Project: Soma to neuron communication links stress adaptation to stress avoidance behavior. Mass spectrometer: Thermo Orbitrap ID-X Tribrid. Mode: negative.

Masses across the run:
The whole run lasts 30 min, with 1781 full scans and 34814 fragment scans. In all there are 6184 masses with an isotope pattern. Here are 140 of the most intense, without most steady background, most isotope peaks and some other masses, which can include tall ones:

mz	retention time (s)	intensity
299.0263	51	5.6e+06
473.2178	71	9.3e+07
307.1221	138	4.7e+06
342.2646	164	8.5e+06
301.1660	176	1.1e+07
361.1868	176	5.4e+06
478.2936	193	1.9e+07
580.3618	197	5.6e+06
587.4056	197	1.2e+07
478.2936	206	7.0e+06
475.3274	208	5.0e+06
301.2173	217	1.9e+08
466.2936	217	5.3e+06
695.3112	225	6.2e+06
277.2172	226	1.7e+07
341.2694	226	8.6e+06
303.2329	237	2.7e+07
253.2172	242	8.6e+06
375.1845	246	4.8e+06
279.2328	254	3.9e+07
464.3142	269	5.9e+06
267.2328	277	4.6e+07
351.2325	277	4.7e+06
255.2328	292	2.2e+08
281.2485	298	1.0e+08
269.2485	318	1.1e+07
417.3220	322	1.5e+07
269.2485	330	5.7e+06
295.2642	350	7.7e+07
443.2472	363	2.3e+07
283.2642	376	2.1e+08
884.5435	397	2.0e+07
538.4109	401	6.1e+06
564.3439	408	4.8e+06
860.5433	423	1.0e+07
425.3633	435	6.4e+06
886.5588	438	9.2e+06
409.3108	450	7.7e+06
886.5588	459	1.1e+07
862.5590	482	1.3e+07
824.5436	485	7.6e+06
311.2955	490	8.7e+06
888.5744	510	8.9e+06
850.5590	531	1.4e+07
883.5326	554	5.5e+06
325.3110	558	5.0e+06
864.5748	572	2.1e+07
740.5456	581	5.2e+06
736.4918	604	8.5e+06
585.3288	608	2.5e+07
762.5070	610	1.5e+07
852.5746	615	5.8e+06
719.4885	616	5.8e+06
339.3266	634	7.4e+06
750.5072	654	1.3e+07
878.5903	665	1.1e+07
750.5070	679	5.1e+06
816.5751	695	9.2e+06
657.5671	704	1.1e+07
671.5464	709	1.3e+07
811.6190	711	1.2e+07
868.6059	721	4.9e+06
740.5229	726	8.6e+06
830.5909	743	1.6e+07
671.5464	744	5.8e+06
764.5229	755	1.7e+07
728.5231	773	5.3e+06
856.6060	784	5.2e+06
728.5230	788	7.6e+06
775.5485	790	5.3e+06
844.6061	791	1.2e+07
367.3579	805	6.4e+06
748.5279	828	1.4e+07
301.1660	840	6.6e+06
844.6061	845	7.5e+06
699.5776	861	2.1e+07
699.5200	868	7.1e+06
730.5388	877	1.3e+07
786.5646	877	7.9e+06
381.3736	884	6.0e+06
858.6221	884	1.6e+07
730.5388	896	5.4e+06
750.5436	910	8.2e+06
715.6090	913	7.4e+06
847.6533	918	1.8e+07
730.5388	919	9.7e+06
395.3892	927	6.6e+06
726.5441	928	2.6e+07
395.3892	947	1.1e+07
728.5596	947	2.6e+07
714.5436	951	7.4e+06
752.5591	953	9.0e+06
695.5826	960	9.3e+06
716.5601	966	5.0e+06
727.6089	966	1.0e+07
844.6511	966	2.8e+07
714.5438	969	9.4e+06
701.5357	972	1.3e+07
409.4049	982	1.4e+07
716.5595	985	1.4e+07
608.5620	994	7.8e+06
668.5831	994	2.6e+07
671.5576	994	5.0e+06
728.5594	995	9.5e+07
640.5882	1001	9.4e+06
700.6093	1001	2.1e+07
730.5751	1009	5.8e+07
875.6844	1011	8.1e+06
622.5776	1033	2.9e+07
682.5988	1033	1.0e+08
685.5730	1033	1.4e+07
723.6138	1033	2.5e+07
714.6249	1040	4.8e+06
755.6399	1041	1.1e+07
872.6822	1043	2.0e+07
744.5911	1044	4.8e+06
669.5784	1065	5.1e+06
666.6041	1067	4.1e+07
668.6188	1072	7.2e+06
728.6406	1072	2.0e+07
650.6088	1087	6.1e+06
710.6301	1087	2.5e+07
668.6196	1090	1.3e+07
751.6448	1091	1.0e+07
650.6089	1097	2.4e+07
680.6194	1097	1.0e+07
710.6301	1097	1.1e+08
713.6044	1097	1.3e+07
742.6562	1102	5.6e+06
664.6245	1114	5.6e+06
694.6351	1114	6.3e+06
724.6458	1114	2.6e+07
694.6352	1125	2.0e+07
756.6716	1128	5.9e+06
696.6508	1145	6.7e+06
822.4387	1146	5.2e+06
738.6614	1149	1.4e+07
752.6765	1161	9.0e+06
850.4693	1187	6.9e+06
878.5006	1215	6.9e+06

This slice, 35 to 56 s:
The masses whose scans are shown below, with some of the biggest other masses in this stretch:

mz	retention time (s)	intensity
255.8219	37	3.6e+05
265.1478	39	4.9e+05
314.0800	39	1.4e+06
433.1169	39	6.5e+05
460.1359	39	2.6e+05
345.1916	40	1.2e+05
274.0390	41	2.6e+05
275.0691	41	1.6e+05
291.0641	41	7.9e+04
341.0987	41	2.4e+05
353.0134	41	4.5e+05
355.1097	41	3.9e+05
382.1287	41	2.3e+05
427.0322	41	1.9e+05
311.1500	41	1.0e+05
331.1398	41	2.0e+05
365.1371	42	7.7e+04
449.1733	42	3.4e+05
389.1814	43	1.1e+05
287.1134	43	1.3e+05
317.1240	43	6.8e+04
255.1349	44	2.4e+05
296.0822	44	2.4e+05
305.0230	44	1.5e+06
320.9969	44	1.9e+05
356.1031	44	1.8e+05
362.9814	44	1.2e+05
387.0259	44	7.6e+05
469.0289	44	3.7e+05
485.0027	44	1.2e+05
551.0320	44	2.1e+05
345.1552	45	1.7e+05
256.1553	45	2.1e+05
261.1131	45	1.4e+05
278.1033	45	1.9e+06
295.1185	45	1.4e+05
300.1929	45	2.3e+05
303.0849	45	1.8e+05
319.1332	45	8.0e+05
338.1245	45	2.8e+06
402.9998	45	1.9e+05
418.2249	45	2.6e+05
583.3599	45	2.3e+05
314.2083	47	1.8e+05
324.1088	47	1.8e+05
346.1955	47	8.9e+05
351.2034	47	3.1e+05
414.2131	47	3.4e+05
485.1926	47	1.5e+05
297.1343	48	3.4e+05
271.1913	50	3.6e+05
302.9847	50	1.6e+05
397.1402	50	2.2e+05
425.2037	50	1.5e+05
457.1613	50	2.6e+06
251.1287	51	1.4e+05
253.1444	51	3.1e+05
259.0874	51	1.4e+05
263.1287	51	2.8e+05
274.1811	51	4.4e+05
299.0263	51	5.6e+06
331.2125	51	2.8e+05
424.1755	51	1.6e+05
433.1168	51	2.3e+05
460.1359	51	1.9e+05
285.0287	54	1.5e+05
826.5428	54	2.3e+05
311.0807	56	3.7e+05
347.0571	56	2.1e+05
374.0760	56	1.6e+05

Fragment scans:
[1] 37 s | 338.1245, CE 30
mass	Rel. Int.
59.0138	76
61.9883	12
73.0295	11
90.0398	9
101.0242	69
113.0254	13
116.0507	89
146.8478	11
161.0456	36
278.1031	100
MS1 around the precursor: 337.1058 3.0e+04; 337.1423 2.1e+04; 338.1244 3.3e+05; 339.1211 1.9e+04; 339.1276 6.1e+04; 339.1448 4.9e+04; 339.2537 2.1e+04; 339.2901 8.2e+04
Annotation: Composition C16H20NO7-; not identified further. Confidence 0.96.
Fragment ions: 59.0138: C2H3O2-; 73.0295: C3H5O2-; 101.0242: C4H5O3-; 113.0254: C5H5O3-; 116.0507: C8H6N-; 161.0456: C6H9O5-; 278.1031: C14H16NO5-

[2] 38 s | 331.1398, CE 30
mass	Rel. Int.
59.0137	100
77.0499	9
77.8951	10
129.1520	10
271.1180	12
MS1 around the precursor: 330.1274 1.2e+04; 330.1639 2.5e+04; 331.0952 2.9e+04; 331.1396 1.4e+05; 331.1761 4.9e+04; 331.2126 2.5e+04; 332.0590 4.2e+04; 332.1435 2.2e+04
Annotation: Composition C15H23O8-; not identified further. Confidence 0.98.
Fragment ions: 59.0137: C2H3O2-; 271.1180: C13H19O6-

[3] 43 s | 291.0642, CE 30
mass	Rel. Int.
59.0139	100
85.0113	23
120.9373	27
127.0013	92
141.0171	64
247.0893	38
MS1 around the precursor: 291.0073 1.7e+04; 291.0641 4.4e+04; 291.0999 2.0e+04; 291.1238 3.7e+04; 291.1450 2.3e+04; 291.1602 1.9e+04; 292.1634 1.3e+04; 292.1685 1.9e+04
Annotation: Best ion formula, uncertain: C12H16ClO6-. This ion alone may not settle the call. Some main peaks are unassigned, so the spectrum may be mixed. The spectrum may be mixed.

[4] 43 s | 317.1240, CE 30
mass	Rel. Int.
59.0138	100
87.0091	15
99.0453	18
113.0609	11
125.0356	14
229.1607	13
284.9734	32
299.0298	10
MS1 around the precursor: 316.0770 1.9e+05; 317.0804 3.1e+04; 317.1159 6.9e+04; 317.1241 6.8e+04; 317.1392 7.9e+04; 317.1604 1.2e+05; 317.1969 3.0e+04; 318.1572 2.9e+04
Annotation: Composition C14H21O8-; not identified further. Confidence 0.98.
Fragment ions: 59.0138: C2H3O2-; 87.0091: C3H3O3-; 99.0453: C5H7O2-; 113.0609: C6H9O2-

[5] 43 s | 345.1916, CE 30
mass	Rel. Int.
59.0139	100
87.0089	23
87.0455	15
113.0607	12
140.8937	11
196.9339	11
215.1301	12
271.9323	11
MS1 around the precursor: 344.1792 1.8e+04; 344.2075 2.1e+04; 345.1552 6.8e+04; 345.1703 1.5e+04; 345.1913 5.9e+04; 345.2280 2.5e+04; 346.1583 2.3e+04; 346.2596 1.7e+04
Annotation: Composition C17H29O7-; not identified further. Confidence 0.97.
Fragment ions: 59.0139: C2H3O2-; 87.0089: C3H3O3-; 87.0455: C4H7O2-; 113.0607: C6H9O2-

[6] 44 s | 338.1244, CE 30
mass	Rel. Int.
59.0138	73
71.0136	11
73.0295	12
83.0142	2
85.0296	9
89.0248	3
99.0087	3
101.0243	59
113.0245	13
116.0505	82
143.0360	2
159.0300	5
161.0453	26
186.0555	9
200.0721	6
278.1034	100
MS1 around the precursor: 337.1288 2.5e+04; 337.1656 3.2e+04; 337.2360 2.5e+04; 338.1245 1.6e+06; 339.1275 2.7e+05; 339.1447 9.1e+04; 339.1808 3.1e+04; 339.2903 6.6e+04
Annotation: Composition C16H20NO7-; not identified further. Confidence 0.96.
Fragment ions: 59.0138: C2H3O2-; 71.0136: C3H3O2-; 73.0295: C3H5O2-; 85.0296: C4H5O2-; 101.0243: C4H5O3-; 113.0245: C5H5O3-; 116.0505: C8H6N-; 159.0300: C6H7O5-; 161.0453: C6H9O5-; 186.0555: C11H8NO2-; 200.0721: C12H10NO2-; 278.1034: C14H16NO5-

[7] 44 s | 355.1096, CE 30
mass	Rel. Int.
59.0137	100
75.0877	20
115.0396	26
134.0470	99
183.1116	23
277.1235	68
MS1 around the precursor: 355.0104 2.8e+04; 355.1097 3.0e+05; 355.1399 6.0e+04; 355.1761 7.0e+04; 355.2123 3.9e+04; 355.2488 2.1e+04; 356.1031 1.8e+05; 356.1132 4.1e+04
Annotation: Ion C13H24ClN2O5S-, likely [M+Cl]- of C13H24N2O5S; structure open. Confidence 0.93. Class: Carboxylic acids and derivatives. This ion alone may not settle the call.
Fragment ions: 59.0137: C2H3O2-; 115.0396: C5H7O3-; 277.1235: C11H21N2O4S-

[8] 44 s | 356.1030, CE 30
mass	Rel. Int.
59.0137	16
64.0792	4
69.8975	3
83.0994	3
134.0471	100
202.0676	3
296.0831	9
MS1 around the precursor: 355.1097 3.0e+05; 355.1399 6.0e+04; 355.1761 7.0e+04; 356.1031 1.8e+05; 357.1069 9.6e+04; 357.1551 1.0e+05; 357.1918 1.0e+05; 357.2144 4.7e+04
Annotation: Formula: undetermined. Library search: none.

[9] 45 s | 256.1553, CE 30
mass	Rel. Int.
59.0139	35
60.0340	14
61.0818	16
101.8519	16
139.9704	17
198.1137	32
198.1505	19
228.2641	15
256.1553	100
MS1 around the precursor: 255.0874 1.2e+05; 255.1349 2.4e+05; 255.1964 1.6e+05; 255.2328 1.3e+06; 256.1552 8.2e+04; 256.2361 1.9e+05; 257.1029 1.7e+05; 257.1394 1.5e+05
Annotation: Best ion formula, uncertain: C13H22NO4-. A better scan would help confirm this. Confidence 0.71. The spectrum may be mixed.
Fragment ions: 59.0139: C2H3O2-; 198.1137: C10H16NO3-; 198.1505: C11H20NO2-; 256.1553: precursor

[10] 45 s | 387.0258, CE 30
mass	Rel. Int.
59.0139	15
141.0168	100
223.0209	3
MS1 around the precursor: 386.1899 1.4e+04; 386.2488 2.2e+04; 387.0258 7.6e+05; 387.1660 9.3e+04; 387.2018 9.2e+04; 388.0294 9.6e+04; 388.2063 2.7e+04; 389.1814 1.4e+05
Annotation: Reads as salt cluster ion (C10H15O10Na4-). Confidence 0.89.

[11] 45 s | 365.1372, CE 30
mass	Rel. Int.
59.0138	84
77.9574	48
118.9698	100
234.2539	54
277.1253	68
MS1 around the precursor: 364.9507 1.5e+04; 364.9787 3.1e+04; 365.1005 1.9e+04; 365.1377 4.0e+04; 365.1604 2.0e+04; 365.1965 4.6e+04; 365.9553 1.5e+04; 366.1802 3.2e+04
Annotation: Appears at about the same time as scan 7, and together they fit one molecule, C13H24N2O5S, as [M+Cl]- there and [M+HCOO]- here. The ion is then C14H25N2O7S-.

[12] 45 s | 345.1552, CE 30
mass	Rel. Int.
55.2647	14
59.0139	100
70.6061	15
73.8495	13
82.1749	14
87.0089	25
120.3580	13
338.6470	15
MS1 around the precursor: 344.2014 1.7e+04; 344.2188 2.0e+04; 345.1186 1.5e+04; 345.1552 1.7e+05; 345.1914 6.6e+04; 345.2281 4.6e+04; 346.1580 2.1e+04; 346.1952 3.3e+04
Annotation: Composition C16H25O8-; not identified further. A better scan would help confirm this. Confidence 0.96.
Fragment ions: 59.0139: C2H3O2-; 87.0089: C3H3O3-

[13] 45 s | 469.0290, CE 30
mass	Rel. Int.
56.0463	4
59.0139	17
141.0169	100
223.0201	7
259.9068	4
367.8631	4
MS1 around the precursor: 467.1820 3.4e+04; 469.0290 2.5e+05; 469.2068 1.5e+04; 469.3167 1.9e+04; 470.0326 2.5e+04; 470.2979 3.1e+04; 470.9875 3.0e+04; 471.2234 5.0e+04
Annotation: Reads as salt cluster ion (C12H18O12Na5-). Confidence 0.92.

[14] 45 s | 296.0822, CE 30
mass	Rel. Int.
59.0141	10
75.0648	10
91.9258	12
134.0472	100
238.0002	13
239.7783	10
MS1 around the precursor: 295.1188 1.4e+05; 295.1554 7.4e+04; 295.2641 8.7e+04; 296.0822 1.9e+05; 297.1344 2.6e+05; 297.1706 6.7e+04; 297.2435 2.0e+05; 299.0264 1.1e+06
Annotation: [M-H]- of C11H15N5O3S; best candidate, uncertain: 5'-methylthioadenosine, CSCC1OC(n2cnc3c(N)ncnc32)C(O)C1O. Confidence 0.56.
Ranked candidates for C11H15N5O3S [M-H]-: 5'-methylthioadenosine, CSCC1OC(n2cnc3c(N)ncnc32)C(O)C1O, p=0.56; none of these, p=0.44
Fragment ions: 59.0141: C2H3O2-; 134.0472: C5H4N5-

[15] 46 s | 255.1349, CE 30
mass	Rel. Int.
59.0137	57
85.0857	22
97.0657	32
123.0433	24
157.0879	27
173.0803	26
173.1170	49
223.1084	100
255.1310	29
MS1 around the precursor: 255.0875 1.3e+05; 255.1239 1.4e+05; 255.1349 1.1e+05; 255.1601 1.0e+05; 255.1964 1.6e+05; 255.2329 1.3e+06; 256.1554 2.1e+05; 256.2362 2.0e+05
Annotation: Mass differences fit CH4O to 223.1084. Formula: undetermined. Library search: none. The spectrum may be mixed.

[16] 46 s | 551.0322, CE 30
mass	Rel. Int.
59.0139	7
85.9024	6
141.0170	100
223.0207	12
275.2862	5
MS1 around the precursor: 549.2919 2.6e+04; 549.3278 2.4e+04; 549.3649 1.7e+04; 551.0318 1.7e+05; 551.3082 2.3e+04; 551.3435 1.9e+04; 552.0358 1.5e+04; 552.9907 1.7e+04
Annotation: Reads as salt cluster ion (C14H21O14Na6-). Confidence 0.94.

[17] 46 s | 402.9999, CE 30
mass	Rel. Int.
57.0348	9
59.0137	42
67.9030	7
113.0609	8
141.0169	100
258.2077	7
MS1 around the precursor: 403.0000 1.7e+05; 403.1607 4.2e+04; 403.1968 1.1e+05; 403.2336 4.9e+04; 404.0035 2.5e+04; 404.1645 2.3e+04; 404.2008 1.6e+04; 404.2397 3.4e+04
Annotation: Reads as salt cluster ion (C8H15O12PNa3-). Confidence 0.97. The spectrum may be mixed.

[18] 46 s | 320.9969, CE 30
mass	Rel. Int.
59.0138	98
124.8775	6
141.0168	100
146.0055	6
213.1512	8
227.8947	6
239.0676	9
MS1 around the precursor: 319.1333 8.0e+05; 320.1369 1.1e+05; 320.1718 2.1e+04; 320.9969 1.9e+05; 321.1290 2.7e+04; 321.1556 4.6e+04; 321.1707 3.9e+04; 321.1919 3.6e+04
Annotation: Reads as salt cluster ion (C6H12O10PNa2-). Confidence 0.96. The spectrum may be mixed.

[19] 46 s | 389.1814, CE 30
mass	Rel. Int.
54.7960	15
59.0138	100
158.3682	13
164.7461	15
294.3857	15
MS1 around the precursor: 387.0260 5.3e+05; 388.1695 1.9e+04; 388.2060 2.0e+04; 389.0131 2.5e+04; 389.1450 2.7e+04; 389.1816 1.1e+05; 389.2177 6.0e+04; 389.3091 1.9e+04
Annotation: Composition C18H29O9-; not identified further. A better scan would help confirm this. Confidence 0.96. The spectrum may be mixed.
Fragment ions: 59.0138: C2H3O2-

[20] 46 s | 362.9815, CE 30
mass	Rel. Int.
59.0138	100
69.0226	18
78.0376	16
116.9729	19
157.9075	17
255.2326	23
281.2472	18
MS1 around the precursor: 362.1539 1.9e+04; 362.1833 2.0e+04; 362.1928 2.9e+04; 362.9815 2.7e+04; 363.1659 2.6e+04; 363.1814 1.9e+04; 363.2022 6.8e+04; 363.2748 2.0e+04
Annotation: Reads as salt cluster ion (C8H12O8ClNa4-). Confidence 0.96. The spectrum may be mixed.

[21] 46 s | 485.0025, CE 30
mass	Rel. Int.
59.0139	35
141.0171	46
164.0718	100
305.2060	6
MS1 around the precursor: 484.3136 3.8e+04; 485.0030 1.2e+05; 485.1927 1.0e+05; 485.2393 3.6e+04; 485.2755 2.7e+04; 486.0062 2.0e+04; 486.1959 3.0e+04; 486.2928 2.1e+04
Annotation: Reads as salt cluster ion (C10H18O14PNa4-). Confidence 0.53. The spectrum may be mixed.

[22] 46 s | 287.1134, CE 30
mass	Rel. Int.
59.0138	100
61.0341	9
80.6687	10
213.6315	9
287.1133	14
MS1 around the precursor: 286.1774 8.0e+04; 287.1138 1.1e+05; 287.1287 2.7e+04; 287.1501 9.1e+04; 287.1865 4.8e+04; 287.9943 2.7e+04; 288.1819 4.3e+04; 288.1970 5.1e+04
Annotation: Composition C13H19O7-; not identified further. A better scan would help confirm this. Confidence 0.93. The spectrum may be mixed.
Fragment ions: 59.0138: C2H3O2-; 287.1133: precursor

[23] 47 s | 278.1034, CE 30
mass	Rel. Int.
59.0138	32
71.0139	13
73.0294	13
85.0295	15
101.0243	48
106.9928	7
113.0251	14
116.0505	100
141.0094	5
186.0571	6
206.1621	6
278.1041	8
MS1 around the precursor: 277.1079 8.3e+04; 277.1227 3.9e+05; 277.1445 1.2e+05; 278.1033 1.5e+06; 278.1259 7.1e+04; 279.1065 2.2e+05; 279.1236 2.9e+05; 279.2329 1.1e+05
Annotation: Appears at about the same time as scan 1, and the two masses fit one molecule, C14H17NO5, as [M+CH3COO]- there and [M-H]- here. That would make the ion C14H16NO5-.
Fragment ions: 59.0138: C2H3O2-; 71.0139: C3H3O2-; 73.0294: C3H5O2-; 85.0295: C4H5O2-; 101.0243: C4H5O3-; 113.0251: C5H5O3-; 116.0505: C8H6N-; 278.1041: precursor

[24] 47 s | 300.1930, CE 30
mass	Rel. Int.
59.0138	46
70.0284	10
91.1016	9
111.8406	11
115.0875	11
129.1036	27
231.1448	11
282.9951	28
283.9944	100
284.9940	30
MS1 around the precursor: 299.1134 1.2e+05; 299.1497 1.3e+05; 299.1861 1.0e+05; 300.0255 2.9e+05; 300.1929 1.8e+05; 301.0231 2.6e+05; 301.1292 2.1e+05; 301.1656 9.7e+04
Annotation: Formula: undetermined. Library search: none. The spectrum may be mixed.

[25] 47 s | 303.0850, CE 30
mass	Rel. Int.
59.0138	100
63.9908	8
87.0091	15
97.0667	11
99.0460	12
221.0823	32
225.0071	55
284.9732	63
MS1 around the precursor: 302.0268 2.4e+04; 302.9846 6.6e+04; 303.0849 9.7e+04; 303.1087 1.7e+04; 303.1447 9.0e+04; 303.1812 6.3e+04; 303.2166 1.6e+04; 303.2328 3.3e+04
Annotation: Formula: undetermined. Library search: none. The spectrum may be mixed.

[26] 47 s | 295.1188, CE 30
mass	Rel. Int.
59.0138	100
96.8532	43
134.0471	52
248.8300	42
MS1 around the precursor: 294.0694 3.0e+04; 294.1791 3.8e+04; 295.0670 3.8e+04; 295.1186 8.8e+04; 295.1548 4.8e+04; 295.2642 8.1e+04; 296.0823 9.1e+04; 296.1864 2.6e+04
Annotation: Best ion formula, uncertain: C15H19O6-. A better scan would help confirm this. The spectrum may be mixed.

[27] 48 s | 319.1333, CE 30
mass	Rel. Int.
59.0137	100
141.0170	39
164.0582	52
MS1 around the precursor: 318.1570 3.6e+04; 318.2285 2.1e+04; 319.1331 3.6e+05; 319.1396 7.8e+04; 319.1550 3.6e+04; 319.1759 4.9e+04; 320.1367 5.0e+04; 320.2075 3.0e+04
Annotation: Ion C13H23N2O5S-, likely [M-H]- of C13H24N2O5S; structure open. Confidence 0.93. Class: Carboxylic acids and derivatives. A better scan would help confirm this.
Ranked candidates for C13H24N2O5S [M-H]-: CC(=O)OC(C(=O)NCCC(=O)NCCS)C(C)(C)CO (in silico), p=0.08; CC(=O)OCC(C)(C)C(O)C(=O)NCCC(=O)NCCS, p=0.04; none of these, p=0.88
Fragment ions: 59.0137: C2H3O2-; 164.0582: C8H8N2O2-•

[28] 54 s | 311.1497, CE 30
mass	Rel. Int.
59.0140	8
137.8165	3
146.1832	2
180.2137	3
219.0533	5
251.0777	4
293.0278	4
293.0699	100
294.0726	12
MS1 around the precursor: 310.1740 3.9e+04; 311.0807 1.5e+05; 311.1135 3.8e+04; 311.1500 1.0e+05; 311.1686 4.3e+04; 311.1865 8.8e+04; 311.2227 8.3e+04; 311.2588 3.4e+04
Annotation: Best ion formula, uncertain: C16H23O6-. This ion alone may not settle the call. Some main peaks are unassigned, so the spectrum may be mixed. The spectrum may be mixed.

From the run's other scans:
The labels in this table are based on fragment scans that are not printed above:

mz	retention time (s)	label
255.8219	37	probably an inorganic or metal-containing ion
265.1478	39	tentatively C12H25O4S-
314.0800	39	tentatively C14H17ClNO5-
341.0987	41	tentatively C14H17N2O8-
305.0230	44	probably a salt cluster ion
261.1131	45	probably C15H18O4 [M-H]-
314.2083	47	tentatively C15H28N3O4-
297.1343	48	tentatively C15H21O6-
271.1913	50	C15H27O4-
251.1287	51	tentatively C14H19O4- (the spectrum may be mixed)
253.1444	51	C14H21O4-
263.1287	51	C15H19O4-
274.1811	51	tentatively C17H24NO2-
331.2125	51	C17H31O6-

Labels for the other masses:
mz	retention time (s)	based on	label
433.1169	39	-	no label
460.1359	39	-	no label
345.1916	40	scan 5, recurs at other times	C17H29O7- (perhaps background, or a peak's tail)
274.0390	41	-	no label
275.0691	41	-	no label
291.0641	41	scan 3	tentatively C12H16ClO6- (the spectrum may be mixed)
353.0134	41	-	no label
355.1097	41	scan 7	probably C13H24N2O5S [M+Cl]-
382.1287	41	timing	probably [M+NO3]- of the molecule that gives 355.1097 (C13H24N2O5S)
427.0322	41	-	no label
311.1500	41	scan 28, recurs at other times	tentatively C16H23O6- (the spectrum may be mixed) (perhaps background, or a peak's tail)
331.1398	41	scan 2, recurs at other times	C15H23O8- (perhaps background, or a peak's tail)
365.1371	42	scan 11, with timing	probably [M+HCOO]- of the molecule that gives 355.1097 (C13H24N2O5S)
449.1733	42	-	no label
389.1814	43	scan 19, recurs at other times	probably C18H29O9- (the spectrum may be mixed) (perhaps background, or a peak's tail)
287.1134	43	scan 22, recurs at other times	probably C13H19O7- (the spectrum may be mixed) (perhaps background, or a peak's tail)
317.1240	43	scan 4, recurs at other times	C14H21O8- (perhaps background, or a peak's tail)
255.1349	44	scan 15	no label
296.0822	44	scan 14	tentatively 5'-methylthioadenosine, C11H15N5O3S [M-H]-
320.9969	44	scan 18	probably a salt cluster ion
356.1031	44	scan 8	no label
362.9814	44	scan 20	probably a salt cluster ion
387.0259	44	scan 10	probably a salt cluster ion
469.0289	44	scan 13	probably a salt cluster ion
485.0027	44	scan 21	probably a salt cluster ion
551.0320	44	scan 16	probably a salt cluster ion
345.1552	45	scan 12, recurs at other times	probably C16H25O8- (perhaps background, or a peak's tail)
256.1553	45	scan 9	tentatively C13H22NO4- (the spectrum may be mixed)
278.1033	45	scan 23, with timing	probably [M-H]- of the molecule that gives 338.1245 (C14H17NO5)
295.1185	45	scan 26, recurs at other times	tentatively C15H19O6- (the spectrum may be mixed) (perhaps background, or a peak's tail)
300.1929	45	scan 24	no label
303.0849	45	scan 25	no label
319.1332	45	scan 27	probably C13H24N2O5S [M-H]-
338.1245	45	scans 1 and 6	C16H20NO7-, which with 278.1033 and 324.1088 fits [M+CH3COO]- of C14H17NO5
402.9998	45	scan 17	probably a salt cluster ion
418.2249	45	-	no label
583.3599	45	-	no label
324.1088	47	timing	probably [M+HCOO]- of the molecule that gives 338.1245 (C14H17NO5)
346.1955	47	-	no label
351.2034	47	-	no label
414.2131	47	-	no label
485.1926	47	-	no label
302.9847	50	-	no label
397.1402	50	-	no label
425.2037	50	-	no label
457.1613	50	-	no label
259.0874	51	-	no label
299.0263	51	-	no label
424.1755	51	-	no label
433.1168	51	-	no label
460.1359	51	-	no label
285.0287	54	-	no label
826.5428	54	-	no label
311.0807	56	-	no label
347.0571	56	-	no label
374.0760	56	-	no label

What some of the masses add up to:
- At 41 s, 3 masses probably come from one molecule, C13H24N2O5S: 355.1097 [M+Cl]-, 365.1371 [M+HCOO]- and 382.1287 [M+NO3]-.
- At 45 s, 3 masses probably come from one molecule, C14H17NO5: 338.1245 [M+CH3COO]-, 278.1033 [M-H]- and 324.1088 [M+HCOO]-.